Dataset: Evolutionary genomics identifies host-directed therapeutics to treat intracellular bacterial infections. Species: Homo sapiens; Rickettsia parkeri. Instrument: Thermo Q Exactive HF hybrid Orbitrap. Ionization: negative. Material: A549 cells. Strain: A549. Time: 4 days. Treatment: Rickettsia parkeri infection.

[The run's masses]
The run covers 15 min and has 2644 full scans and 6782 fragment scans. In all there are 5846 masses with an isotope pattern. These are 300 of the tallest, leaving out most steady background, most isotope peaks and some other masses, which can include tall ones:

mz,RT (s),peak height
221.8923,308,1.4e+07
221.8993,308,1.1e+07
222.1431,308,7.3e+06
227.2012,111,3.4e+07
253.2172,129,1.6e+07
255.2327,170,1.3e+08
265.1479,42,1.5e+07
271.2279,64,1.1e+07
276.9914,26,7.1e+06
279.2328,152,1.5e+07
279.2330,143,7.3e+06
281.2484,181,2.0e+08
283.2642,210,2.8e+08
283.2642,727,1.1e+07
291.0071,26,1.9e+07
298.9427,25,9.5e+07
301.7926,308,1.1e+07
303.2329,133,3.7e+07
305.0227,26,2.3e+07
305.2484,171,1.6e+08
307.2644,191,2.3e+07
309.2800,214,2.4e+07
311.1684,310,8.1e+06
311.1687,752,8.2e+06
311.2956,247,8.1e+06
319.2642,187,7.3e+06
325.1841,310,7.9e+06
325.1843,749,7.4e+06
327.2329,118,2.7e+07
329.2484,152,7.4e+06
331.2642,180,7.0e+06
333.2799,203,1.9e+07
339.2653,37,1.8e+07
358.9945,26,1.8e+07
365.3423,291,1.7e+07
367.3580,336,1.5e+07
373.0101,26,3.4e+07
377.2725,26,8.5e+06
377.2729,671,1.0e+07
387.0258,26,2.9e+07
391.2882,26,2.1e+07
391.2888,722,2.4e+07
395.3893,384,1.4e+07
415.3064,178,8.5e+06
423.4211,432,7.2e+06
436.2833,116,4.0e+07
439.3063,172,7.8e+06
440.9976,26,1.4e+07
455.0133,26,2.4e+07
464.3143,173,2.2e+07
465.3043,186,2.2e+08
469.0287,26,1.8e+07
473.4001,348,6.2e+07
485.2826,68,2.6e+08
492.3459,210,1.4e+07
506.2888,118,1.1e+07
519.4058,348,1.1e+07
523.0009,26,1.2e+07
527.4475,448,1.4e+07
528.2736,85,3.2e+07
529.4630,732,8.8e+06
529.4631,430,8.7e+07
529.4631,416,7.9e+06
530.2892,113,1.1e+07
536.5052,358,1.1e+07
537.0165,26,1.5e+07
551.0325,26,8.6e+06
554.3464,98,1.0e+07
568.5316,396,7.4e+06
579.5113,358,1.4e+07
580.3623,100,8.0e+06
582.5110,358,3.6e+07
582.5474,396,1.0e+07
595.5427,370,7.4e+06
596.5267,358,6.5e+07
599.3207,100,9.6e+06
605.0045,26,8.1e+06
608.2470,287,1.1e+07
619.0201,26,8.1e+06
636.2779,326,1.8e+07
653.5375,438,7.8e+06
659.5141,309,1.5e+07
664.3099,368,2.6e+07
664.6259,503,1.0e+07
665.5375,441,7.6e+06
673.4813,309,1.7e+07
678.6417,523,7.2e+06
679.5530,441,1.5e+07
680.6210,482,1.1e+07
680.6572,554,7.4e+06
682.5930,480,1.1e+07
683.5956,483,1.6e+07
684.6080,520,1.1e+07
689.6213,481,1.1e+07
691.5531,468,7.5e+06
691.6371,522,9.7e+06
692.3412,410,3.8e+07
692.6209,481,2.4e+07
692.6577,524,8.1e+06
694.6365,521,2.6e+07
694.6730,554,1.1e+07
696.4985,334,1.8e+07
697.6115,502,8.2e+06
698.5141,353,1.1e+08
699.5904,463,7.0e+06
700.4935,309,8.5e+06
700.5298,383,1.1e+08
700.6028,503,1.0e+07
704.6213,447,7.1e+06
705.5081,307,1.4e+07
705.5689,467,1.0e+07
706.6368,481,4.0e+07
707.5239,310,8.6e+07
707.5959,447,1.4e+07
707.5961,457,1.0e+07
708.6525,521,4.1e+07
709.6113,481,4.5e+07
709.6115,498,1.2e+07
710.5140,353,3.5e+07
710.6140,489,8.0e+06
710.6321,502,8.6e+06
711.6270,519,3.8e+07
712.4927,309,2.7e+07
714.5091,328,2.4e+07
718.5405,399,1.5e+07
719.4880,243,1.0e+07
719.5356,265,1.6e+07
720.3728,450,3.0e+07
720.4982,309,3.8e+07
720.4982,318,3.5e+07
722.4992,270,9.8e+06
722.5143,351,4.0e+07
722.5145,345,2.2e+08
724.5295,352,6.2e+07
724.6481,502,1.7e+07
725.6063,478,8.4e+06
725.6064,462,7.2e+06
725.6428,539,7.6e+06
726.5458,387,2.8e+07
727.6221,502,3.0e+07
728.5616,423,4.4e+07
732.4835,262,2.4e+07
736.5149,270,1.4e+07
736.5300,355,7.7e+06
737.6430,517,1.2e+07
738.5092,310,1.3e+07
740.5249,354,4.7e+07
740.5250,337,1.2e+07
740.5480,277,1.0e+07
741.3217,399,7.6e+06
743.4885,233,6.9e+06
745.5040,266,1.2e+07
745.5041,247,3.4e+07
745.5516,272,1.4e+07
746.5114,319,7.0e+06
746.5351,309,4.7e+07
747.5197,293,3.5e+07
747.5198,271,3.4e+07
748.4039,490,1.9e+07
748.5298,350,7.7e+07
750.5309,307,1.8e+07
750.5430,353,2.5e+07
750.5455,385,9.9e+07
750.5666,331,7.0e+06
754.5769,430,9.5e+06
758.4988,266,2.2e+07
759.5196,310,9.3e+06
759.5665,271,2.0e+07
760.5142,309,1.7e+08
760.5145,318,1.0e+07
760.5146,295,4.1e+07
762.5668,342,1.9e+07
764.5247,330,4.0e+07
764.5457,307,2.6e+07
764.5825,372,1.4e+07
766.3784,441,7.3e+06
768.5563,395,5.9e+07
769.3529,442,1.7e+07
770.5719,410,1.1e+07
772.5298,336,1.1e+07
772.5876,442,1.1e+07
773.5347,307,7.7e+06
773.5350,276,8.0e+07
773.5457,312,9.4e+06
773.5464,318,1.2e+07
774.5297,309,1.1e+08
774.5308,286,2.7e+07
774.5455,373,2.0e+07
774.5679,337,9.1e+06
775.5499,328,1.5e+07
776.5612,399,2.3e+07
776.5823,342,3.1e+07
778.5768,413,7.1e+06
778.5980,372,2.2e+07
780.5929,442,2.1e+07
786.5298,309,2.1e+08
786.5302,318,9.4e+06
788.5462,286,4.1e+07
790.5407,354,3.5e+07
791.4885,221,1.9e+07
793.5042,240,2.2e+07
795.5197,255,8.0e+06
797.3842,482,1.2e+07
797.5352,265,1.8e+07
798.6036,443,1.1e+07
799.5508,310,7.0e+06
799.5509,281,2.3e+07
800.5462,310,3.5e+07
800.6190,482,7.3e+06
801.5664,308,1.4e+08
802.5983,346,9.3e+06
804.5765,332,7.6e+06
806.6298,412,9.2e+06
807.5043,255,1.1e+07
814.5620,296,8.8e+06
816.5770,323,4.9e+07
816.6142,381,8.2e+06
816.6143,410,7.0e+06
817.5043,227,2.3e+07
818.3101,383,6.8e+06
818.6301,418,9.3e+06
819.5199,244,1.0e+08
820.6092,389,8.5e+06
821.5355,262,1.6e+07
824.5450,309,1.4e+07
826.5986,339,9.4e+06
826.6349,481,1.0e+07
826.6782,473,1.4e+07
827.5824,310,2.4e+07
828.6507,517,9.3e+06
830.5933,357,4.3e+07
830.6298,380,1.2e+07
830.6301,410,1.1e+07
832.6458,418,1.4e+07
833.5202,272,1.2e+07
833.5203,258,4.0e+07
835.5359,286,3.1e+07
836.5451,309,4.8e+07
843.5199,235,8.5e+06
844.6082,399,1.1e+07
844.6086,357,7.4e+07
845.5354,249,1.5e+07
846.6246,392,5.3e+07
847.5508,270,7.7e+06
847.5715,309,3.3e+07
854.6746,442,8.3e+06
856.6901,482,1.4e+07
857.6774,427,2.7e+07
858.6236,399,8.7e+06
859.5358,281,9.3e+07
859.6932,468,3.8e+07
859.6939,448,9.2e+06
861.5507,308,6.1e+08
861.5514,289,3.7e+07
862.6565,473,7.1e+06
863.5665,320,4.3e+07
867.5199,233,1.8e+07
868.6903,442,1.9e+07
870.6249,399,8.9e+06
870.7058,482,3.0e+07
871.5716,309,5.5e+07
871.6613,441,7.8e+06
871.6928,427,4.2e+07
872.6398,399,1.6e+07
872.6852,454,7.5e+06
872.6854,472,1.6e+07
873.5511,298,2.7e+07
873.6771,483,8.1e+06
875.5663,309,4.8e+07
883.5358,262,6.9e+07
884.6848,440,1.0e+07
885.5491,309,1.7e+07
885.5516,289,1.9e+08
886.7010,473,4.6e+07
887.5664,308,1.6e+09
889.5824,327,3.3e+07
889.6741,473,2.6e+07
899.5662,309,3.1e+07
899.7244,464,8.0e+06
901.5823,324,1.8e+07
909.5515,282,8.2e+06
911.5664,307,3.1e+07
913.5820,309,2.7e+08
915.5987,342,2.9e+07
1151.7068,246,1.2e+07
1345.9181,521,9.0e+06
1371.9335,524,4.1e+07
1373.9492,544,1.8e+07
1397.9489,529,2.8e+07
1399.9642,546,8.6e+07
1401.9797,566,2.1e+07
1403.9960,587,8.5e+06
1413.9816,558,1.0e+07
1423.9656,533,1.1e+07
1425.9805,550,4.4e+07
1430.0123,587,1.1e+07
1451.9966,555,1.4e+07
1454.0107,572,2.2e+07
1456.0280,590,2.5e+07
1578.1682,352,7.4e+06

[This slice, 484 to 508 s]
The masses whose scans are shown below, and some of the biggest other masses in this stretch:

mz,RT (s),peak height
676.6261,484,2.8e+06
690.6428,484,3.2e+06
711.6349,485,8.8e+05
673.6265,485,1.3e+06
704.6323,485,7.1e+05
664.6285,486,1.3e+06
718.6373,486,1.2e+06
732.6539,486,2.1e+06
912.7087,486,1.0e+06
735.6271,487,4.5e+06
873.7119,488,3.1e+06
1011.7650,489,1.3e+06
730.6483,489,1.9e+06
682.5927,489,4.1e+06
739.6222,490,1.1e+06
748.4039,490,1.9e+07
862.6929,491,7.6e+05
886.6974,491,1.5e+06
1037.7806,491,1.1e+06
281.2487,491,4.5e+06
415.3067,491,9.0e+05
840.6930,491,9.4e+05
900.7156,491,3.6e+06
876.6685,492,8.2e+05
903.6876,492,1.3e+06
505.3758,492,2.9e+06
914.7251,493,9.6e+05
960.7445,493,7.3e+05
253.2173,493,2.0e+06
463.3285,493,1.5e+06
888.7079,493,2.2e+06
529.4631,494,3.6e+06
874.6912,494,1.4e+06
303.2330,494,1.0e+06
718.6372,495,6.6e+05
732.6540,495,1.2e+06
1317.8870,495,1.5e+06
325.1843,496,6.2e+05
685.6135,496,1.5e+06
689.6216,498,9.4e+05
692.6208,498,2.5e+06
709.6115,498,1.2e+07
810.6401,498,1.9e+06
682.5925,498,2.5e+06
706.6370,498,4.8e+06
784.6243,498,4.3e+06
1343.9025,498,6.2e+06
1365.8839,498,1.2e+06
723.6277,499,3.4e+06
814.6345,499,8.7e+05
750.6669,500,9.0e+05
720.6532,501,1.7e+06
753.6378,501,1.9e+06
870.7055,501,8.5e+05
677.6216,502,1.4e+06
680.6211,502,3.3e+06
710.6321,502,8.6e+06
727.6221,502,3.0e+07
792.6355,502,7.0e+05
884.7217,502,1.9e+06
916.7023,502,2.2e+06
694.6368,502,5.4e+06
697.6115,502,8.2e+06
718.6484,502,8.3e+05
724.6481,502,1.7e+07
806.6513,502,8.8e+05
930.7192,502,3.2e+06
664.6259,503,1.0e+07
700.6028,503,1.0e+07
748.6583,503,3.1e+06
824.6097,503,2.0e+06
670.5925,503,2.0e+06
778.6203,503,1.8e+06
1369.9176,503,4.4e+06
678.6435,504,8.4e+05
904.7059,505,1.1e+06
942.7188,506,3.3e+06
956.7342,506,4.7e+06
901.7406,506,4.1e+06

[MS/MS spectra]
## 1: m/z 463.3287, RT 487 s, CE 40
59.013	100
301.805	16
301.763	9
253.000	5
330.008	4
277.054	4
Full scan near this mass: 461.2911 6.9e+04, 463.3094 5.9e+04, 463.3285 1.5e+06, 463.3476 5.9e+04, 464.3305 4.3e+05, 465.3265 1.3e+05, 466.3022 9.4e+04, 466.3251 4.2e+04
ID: Ion formula probably C24H47O8-. This scan alone may not settle the call.

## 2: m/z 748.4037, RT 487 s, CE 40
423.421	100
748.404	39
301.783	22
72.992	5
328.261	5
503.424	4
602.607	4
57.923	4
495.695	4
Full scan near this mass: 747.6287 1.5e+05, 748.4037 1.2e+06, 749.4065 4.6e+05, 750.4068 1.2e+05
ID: Formula candidates: C36H63NO13P- 0.28; C38H58N3O12- 0.15.

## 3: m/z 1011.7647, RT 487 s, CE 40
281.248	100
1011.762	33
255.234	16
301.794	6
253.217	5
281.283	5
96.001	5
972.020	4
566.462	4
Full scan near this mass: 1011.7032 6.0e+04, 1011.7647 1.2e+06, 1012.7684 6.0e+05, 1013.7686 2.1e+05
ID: Likely formula C58H109O11P ([M-H]-, ion C58H108O11P-). (p = 0.70).
Assigned peaks: 253.217 = C16H29O2-; 281.248 = C18H33O2-; 1011.762 = precursor
Chance of each structure for C58H109O11P [M-H]-: CCCCC=CCCCCCCCC(=O)OC(CO)COP(=O)(O)OCC(COC(=O)CCCCCCCC=CCCCCCCCC)OC(=O)CCCCCCCCCCCCCCCCCCC (6%); CCCCCCCCC=CCCCCCCCCCCCC(=O)OC(COC(=O)CCCCCCCC=CCCCCCCCC)COP(=O)(O)OCC(CO)OC(=O)CCCCCCCCCCC (4%); CCCCCCCCC=CCCCCCCCC(=O)OCC(COP(=O)(O)OCC(CO)OC(=O)CCCCCCCCCCCCCCC)OC(=O)CCCCCCCC=CCCCCCCCC (4%); CCCCC=CCCCCCCCC(=O)OCC(COP(=O)(O)OCC(CO)OC(=O)CCCCCCCC=CCCCCCCCC)OC(=O)CCCCCCCCCCCCCCCCCCC (4%); none of these (82%)

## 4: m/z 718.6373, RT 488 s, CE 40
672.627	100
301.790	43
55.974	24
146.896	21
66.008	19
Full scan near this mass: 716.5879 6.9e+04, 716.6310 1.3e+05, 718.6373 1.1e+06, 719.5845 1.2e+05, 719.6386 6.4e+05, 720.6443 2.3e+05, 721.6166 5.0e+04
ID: Ion formula probably C45H84NO5-. Some main peaks are unassigned, so the spectrum may be mixed.

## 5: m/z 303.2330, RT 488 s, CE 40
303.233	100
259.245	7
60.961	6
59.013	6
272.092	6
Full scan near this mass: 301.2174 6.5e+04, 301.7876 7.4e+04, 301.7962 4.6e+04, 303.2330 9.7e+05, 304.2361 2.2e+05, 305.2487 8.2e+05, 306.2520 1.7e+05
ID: Ion formula probably C20H31O2-. This scan alone may not settle the call.

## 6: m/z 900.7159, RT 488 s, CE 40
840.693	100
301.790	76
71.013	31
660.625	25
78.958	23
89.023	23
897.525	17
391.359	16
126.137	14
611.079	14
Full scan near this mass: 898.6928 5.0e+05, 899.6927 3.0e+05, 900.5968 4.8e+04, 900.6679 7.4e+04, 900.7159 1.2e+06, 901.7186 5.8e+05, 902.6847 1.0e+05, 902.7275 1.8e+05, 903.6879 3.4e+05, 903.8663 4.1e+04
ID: Composition C51H98NO11-; not identified further. This scan alone may not settle the call.

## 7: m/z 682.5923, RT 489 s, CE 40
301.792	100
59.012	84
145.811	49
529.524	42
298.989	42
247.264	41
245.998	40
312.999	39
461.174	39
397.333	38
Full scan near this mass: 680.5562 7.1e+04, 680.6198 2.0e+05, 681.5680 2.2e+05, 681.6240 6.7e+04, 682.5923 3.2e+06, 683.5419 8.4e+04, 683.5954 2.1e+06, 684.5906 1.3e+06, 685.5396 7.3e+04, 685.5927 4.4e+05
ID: Ion formula probably C42H81ClNO3-. This ion alone may not settle the call. Some main peaks are unassigned, so the spectrum may be mixed.

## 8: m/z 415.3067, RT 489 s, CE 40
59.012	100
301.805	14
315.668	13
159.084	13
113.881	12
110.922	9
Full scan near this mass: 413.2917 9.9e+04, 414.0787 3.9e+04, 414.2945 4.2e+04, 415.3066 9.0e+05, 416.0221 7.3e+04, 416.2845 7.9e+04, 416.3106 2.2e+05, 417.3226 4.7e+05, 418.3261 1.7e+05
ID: Ion formula probably C23H43O6-. This scan alone may not settle the call.

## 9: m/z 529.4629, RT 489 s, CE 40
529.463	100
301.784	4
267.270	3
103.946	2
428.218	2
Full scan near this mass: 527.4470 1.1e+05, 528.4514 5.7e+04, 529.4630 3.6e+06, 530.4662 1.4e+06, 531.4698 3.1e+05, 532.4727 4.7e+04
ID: Ion formula probably C35H61O3-. This scan alone may not settle the call.

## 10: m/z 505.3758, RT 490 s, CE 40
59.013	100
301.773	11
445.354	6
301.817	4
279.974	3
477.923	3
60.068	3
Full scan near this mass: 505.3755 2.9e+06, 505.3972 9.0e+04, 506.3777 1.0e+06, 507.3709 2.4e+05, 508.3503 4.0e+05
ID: Ion formula probably C27H53O8-. This scan alone may not settle the call.

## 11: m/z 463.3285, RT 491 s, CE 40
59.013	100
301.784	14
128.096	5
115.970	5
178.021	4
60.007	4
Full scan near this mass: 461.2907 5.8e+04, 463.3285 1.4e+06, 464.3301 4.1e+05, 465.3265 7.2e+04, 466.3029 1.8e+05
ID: Ion formula probably C24H47O8-.

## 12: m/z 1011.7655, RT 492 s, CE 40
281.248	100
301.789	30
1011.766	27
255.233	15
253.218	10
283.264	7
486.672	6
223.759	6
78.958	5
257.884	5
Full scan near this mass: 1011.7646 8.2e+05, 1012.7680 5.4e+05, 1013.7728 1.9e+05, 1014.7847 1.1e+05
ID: Likely formula C58H109O11P ([M-H]-, ion C58H108O11P-). (p = 0.84). Likely class: Glycerophospholipids.
Assigned peaks: 78.958 = O3P-; 253.218 = C16H29O2-; 255.233 = C16H31O2-; 281.248 = C18H33O2-; 283.264 = C18H35O2-; 1011.766 = precursor
Chance of each structure for C58H109O11P [M-H]-: CCCCCCCCC=CCCCCCCCC(=O)OCC(COP(=O)(O)OCC(CO)OC(=O)CCCCCCCCCCCCCCC)OC(=O)CCCCCCCC=CCCCCCCCC (14%); CCCCCCC=CCCCCCCCC(=O)OCC(COP(=O)(O)OCC(CO)OC(=O)CCCCCCCCCCCCCCCCC)OC(=O)CCCCCCCC=CCCCCCCCC (9%); CCCCCCCCC=CCCCCCCCC(=O)OCC(COP(=O)(O)OCC(O)COC(=O)CCCCCCCCCCCCCCC)OC(=O)CCCCCCCC=CCCCCCCCC (6%); none of these (71%)

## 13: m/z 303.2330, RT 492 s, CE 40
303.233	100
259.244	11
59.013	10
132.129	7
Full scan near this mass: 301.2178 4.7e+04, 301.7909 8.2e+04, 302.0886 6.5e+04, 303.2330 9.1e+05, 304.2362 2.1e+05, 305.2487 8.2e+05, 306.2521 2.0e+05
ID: Ion formula probably C20H31O2-. May be an in-source fragment.

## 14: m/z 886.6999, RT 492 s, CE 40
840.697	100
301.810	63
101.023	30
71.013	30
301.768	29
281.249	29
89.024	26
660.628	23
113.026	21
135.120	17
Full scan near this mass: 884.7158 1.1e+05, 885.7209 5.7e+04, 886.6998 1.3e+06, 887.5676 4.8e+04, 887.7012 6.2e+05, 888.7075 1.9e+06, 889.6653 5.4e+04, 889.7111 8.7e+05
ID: Comes out with scan 6, and the two masses fit one molecule, C49H95NO9, as [M+CH3COO]- there and [M+HCOO]- here. So this ion is probably C50H96NO11-.

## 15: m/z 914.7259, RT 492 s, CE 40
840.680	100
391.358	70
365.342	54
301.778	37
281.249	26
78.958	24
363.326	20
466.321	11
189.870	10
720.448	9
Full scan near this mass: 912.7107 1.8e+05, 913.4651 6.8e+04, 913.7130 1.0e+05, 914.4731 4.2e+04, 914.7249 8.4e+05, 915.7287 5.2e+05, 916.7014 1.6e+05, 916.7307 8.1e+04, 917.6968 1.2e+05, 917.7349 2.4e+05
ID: Composition C52H101NO9P-; not identified further. (p = 0.96). Likely class: Glycerophospholipids.
Assigned peaks: 78.958 = O3P-; 281.249 = C18H33O2-; 363.326 = C24H43O2-; 365.342 = C24H45O2-; 391.358 = C26H47O2-; 466.321 = C27H47O4P-•

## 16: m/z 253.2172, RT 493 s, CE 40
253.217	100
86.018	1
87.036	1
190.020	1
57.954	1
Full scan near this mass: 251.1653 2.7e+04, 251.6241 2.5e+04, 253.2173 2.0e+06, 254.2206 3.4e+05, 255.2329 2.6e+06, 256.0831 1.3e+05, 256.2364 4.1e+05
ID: Ion formula probably C16H29O2-. This scan alone may not settle the call.

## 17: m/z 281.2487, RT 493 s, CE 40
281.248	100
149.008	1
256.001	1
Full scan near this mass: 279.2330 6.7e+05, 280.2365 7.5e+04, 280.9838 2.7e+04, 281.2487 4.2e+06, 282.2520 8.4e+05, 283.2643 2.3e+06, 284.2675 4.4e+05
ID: Ion formula probably C18H33O2-. This scan alone may not settle the call.

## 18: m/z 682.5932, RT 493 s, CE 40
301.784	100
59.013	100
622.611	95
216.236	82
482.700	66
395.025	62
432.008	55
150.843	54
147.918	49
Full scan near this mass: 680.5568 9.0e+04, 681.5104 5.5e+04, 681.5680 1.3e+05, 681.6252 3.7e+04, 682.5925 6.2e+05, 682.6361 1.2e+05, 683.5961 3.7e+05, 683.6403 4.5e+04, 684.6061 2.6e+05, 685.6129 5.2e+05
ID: Likely inorganic or metal-containing ion. This scan alone may not settle the call. (p = 0.78)

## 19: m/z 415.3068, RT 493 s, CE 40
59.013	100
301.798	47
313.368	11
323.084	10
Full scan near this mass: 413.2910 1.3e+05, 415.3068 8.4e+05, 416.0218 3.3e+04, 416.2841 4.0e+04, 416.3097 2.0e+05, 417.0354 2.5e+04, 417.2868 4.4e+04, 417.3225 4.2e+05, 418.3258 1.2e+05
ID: Ion formula probably C23H43O6-.

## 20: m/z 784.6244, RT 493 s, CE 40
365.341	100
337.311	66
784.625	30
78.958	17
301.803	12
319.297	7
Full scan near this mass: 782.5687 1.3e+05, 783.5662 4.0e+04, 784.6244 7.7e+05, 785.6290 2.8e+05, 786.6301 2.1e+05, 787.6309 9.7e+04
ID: Likely formula C45H88NO7P ([M-H]-, ion C45H87NO7P-). (p = 0.85). Likely class: Glycerophospholipids.
Assigned peaks: 337.311 = C22H41O2-; 365.341 = C24H45O2-; 784.625 = precursor

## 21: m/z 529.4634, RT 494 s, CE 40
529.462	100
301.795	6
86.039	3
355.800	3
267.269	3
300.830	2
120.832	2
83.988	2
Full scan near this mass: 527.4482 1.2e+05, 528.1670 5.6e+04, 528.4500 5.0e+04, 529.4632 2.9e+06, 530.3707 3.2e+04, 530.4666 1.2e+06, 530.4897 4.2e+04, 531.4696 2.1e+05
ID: Ion formula probably C35H61O3-. This scan alone may not settle the call.

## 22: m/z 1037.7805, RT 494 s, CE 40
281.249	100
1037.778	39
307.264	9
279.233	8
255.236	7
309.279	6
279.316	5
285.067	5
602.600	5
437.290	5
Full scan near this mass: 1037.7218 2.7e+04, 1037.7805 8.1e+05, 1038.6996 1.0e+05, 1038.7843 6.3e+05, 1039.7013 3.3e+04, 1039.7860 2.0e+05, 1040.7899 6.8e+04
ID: Likely formula C60H111O11P ([M-H]-, ion C60H110O11P-). (p = 0.93). Likely class: Glycerophospholipids.
Assigned peaks: 279.233 = C18H31O2-; 281.249 = C18H33O2-; 285.067 = C16H14O3P-; 307.264 = C20H35O2-; 309.279 = C20H37O2-; 437.290 = C25H41O6-; 1037.778 = precursor
Chance of each structure for C60H111O11P [M-H]-: CCCCCC=CCC=CCCCCCCCCCC(=O)OCC(COP(=O)(O)OCC(CO)OC(=O)CCCCCCCCCCCCCCC)OC(=O)CCCCCCCC=CCCCCCCCC (13%); CCCCCC=CCC=CCCCCCCCCCC(=O)OC(COC(=O)CCCCCCCC=CCCCCCCCC)COP(=O)(O)OCC(CO)OC(=O)CCCCCCCCCCCCCCC (12%); CCCCCCCCC=CCCCCCCCC(=O)OCC(COP(=O)(O)OCC(CO)OC(=O)CCCCCCCC=CCCCCCCCC)OC(=O)CCCCCCCC=CCCCCCCCC (7%); CCCCCC=CCC=CCCCCCCCCCC(=O)OC(COC(=O)CCCCCCCCCCCCCCC)COP(=O)(O)OCC(CO)OC(=O)CCCCCCCC=CCCCCCCCC (6%); CCCCCC=CCC=CCCCCCCCCCC(=O)OC(COC(=O)CCCCCCCCCC=CCCCCCCCC)COP(=O)(O)OCC(CO)OC(=O)CCCCCCCCCCCCC (5%); none of these (57%)

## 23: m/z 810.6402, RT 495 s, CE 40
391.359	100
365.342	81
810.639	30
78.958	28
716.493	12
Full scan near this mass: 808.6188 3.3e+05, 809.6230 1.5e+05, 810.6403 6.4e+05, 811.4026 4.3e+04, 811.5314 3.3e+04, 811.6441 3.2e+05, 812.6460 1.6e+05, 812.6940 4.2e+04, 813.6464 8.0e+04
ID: Likely formula C47H90NO7P ([M-H]-, ion C47H89NO7P-). (p = 0.81). Likely class: Glycerophospholipids. This scan alone may not settle the call.
Assigned peaks: 78.958 = O3P-; 365.342 = C24H45O2-; 391.359 = C26H47O2-; 810.639 = precursor

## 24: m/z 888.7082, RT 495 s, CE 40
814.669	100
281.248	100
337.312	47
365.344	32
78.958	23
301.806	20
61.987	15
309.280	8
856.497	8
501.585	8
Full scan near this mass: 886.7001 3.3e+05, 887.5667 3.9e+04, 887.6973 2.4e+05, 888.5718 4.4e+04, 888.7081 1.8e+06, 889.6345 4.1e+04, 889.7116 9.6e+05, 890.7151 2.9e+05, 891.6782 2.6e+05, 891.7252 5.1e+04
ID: Composition C50H99NO9P-; not identified further. (p = 0.97). Likely class: Glycerophospholipids.
Assigned peaks: 78.958 = O3P-; 281.248 = C18H33O2-; 309.280 = C20H37O2-; 814.669 = C47H93NO7P- (loss of C3H6O2)

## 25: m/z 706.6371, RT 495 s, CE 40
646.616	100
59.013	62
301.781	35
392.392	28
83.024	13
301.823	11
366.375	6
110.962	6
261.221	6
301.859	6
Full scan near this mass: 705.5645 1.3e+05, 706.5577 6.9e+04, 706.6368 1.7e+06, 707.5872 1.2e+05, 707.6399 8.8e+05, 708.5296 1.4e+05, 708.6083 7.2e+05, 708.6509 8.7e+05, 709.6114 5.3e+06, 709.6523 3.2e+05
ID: Composition C44H84NO5-; not identified further. This ion alone may not settle the call.

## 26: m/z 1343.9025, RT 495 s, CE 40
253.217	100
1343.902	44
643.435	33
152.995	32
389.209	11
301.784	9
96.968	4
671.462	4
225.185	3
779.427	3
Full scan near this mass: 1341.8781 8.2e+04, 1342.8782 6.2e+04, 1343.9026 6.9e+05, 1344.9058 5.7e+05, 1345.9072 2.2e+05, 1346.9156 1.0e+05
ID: Likely formula C73H134O17P2 ([M-H]-, ion C73H133O17P2-). (p = 0.80). Likely class: Glycerophospholipids.
Assigned peaks: 152.995 = C3H6O5P-; 253.217 = C16H29O2-; 389.209 = C19H34O6P-; 1343.902 = precursor

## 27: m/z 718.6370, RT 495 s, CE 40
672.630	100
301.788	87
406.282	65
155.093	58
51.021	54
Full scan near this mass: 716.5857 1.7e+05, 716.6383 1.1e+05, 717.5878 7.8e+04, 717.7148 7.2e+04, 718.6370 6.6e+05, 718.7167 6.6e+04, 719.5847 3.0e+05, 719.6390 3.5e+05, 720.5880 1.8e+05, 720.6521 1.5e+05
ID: Ion formula probably C45H84NO5-. This scan alone may not settle the call. Some main peaks are unassigned, so the spectrum may be mixed.

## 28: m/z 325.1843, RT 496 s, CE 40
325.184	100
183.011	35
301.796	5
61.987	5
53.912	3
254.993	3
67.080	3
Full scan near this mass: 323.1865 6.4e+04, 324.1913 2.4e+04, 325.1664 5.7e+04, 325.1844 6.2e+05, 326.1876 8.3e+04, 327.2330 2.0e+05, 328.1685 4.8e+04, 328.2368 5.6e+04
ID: Composition C18H29O3S-; not identified further. (p = 0.94). Likely class: Benzene and substituted derivatives.
Assigned peaks: 183.011 = C8H7O3S-; 325.184 = precursor

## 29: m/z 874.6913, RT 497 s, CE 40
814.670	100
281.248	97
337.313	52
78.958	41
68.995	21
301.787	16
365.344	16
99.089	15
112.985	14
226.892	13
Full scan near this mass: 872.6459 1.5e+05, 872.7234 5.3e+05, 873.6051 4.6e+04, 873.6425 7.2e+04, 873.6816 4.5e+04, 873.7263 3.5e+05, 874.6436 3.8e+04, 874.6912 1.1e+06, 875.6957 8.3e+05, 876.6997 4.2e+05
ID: Composition C49H97NO9P-; not identified further. (p = 0.94). Likely class: Glycerophospholipids.
Assigned peaks: 78.958 = O3P-; 281.248 = C18H33O2-; 814.670 = C47H93NO7P- (loss of C2H4O2)

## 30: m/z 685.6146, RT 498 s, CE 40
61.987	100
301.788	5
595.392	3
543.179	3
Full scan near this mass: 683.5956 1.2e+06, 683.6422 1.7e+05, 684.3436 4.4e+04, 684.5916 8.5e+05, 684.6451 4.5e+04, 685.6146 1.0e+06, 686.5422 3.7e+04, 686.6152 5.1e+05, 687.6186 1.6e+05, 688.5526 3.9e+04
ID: Likely inorganic or metal-containing ion. (p = 0.65)

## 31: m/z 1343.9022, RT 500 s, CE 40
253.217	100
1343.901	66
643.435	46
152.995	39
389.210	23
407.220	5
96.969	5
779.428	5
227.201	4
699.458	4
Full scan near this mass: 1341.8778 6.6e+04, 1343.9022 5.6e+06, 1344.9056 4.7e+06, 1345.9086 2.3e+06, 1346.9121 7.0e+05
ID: Likely formula C73H134O17P2 ([M-H]-, ion C73H133O17P2-). (p = 0.82). Likely class: Glycerophospholipids.
Assigned peaks: 96.969 = H2O4P-; 152.995 = C3H6O5P-; 253.217 = C16H29O2-; 389.210 = C19H34O6P-; 407.220 = C19H36O7P-; 1343.901 = precursor

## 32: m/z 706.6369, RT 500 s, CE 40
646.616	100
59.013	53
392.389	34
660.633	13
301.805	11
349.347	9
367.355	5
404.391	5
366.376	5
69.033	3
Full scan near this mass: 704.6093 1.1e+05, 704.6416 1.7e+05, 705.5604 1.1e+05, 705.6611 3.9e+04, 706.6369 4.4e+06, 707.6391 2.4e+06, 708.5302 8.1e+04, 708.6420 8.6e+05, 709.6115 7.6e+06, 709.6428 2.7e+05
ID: Composition C44H84NO5-; not identified further. This ion alone may not settle the call. (p = 0.95).
Assigned peaks: 349.347 = C24H45O-; 392.389 = C26H50NO-; 646.616 = C42H80NO3- (loss of C2H4O2)

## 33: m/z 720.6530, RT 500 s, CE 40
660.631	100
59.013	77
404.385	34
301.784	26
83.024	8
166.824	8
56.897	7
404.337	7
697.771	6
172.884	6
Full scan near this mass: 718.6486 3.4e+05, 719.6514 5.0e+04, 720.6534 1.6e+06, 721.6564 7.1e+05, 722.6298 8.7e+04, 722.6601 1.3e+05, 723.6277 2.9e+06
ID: Composition C45H86NO5-; not identified further. This scan alone may not settle the call.

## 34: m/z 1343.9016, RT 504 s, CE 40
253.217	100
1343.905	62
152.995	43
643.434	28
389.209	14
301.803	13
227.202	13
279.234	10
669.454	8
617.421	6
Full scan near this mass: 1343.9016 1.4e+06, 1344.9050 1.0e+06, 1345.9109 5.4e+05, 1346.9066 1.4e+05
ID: Likely formula C73H134O17P2 ([M-H]-, ion C73H133O17P2-). (p = 0.80). Likely class: Glycerophospholipids.
Assigned peaks: 152.995 = C3H6O5P-; 227.202 = C14H27O2-; 253.217 = C16H29O2-; 389.209 = C19H34O6P-; 1343.905 = precursor

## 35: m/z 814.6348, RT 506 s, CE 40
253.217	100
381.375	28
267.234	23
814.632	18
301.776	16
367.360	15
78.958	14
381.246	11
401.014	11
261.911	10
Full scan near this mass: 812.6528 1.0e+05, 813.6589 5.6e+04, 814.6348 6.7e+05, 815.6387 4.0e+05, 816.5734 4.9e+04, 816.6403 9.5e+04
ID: Likely formula C46H90NO8P ([M-H]-, ion C46H89NO8P-).

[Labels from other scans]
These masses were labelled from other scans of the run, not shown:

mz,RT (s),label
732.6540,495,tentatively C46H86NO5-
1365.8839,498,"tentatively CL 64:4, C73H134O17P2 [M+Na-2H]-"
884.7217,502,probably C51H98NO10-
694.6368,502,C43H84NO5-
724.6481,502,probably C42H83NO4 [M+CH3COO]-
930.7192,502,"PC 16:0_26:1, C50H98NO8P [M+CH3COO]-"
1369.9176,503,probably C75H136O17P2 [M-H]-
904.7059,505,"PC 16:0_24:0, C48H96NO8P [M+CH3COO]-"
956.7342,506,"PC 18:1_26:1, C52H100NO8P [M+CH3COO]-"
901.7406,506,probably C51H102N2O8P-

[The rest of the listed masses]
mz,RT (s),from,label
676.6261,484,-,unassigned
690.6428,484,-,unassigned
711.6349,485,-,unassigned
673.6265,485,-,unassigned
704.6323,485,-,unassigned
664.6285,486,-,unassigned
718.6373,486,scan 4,"tentatively C45H84NO5- (the spectrum may be mixed), which with 732.6539 and 735.6271 fits [M+HCOO]- of C44H83NO3"
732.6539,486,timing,probably [M+CH3COO]- of the molecule that gives 718.6373 (tentatively C44H83NO3)
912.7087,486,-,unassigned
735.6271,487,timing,probably [M+NO3]- of the molecule that gives 718.6373 (tentatively C44H83NO3)
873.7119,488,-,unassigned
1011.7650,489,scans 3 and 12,probably C58H109O11P [M-H]-
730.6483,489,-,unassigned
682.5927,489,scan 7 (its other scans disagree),tentatively C42H81ClNO3- (the spectrum may be mixed)
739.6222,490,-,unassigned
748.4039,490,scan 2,unassigned
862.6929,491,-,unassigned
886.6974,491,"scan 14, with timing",probably [M+HCOO]- of the molecule that gives 900.7156 (C49H95NO9)
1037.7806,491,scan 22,probably C60H111O11P [M-H]-
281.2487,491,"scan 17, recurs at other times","tentatively C18H33O2- (perhaps background, or a peak's tail)"
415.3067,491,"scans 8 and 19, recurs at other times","tentatively C23H43O6- (perhaps background, or a peak's tail)"
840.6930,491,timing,probably [M-H]- of the molecule that gives 900.7156 (C49H95NO9)
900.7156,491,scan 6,"probably C51H98NO11-, which with 840.6930, 886.6974, 876.6685 and 903.6876 fits [M+CH3COO]- of C49H95NO9"
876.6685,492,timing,probably [M+Cl]- of the molecule that gives 900.7156 (C49H95NO9)
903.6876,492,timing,probably [M+NO3]- of the molecule that gives 900.7156 (C49H95NO9)
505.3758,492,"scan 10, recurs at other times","tentatively C27H53O8- (perhaps background, or a peak's tail)"
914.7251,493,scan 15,C52H101NO9P-
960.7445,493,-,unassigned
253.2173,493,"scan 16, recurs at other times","tentatively C16H29O2- (perhaps background, or a peak's tail)"
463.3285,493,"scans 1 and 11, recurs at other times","tentatively C24H47O8- (perhaps background, or a peak's tail)"
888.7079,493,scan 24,C50H99NO9P-
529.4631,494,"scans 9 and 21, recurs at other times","tentatively C35H61O3- (perhaps background, or a peak's tail)"
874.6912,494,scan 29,C49H97NO9P-
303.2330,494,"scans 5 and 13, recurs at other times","tentatively C20H31O2- (perhaps background, or a peak's tail)"
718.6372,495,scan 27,tentatively C45H84NO5- (the spectrum may be mixed)
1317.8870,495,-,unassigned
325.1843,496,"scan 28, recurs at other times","C18H29O3S- (perhaps background, or a peak's tail)"
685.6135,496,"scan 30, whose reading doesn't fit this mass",unassigned
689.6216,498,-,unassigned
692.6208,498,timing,probably [M+HCOO]- of the molecule that gives 706.6370 (C42H81NO3)
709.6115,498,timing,probably [M+NO3]- of the molecule that gives 706.6370 (C42H81NO3)
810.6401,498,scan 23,probably C47H90NO7P [M-H]-
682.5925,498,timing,probably [M+Cl]- of the molecule that gives 706.6370 (C42H81NO3)
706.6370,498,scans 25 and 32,"probably C44H84NO5-, which with 692.6208, 682.5925 and 709.6115 fits [M+CH3COO]- of C42H81NO3"
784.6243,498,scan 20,probably C45H88NO7P [M-H]-
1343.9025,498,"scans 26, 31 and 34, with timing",probably [M-H]- of the molecule that gives 1365.8839 (tentatively CL 64:4)
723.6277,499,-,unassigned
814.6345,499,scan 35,probably C46H90NO8P [M-H]-
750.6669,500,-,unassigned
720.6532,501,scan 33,probably C45H86NO5-
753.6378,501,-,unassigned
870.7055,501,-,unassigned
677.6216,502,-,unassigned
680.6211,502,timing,probably [M+HCOO]- of the molecule that gives 694.6368 (C41H81NO3)
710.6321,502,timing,probably [M+HCOO]- of the molecule that gives 724.6481 (C42H83NO4)
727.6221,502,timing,probably [M+NO3]- of the molecule that gives 724.6481 (C42H83NO4)
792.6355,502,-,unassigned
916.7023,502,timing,probably [M+HCOO]- of the molecule that gives 930.7192 (PC 16:0_26:1)
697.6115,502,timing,probably [M+NO3]- of the molecule that gives 694.6368 (C41H81NO3)
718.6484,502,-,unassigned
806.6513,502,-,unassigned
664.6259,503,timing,probably [M-H]- of the molecule that gives 724.6481 (C42H83NO4)
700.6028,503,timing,probably [M+Cl]- of the molecule that gives 724.6481 (C42H83NO4)
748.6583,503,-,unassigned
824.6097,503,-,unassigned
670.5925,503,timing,probably [M+Cl]- of the molecule that gives 694.6368 (C41H81NO3)
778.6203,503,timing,probably [M+CF3COO]- of the molecule that gives 724.6481 (C42H83NO4)
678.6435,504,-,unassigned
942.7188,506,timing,probably [M+HCOO]- of the molecule that gives 956.7342 (PC 18:1_26:1)

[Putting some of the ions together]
- At 486 s, 3 masses probably come from one molecule, C44H83NO3: 718.6373 [M+HCOO]-, 732.6539 [M+CH3COO]- and 735.6271 [M+NO3]-.
- At 491 s, 5 masses probably come from one molecule, C49H95NO9: 900.7156 [M+CH3COO]-, 840.6930 [M-H]-, 886.6974 [M+HCOO]-, 876.6685 [M+Cl]- and 903.6876 [M+NO3]-.
- At 498 s, 4 masses probably come from one molecule, C42H81NO3: 706.6370 [M+CH3COO]-, 692.6208 [M+HCOO]-, 682.5925 [M+Cl]- and 709.6115 [M+NO3]-.
- At 498 s, 2 masses probably come from one molecule, tentatively CL 64:4 (C73H134O17P2): 1365.8839 [M+Na-2H]- and 1343.9025 [M-H]-.
- At 502 s, 2 masses probably come from one molecule, PC 16:0_26:1 (C50H98NO8P): 930.7192 [M+CH3COO]- and 916.7023 [M+HCOO]-.
- At 502 s, 6 masses probably come from one molecule, C42H83NO4: 724.6481 [M+CH3COO]-, 664.6259 [M-H]-, 710.6321 [M+HCOO]-, 700.6028 [M+Cl]-, 727.6221 [M+NO3]- and 778.6203 [M+CF3COO]-.
- At 502 s, 4 masses probably come from one molecule, C41H81NO3: 694.6368 [M+CH3COO]-, 680.6211 [M+HCOO]-, 670.5925 [M+Cl]- and 697.6115 [M+NO3]-.
- At 506 s, 2 masses probably come from one molecule, PC 18:1_26:1 (C52H100NO8P): 956.7342 [M+CH3COO]- and 942.7188 [M+HCOO]-.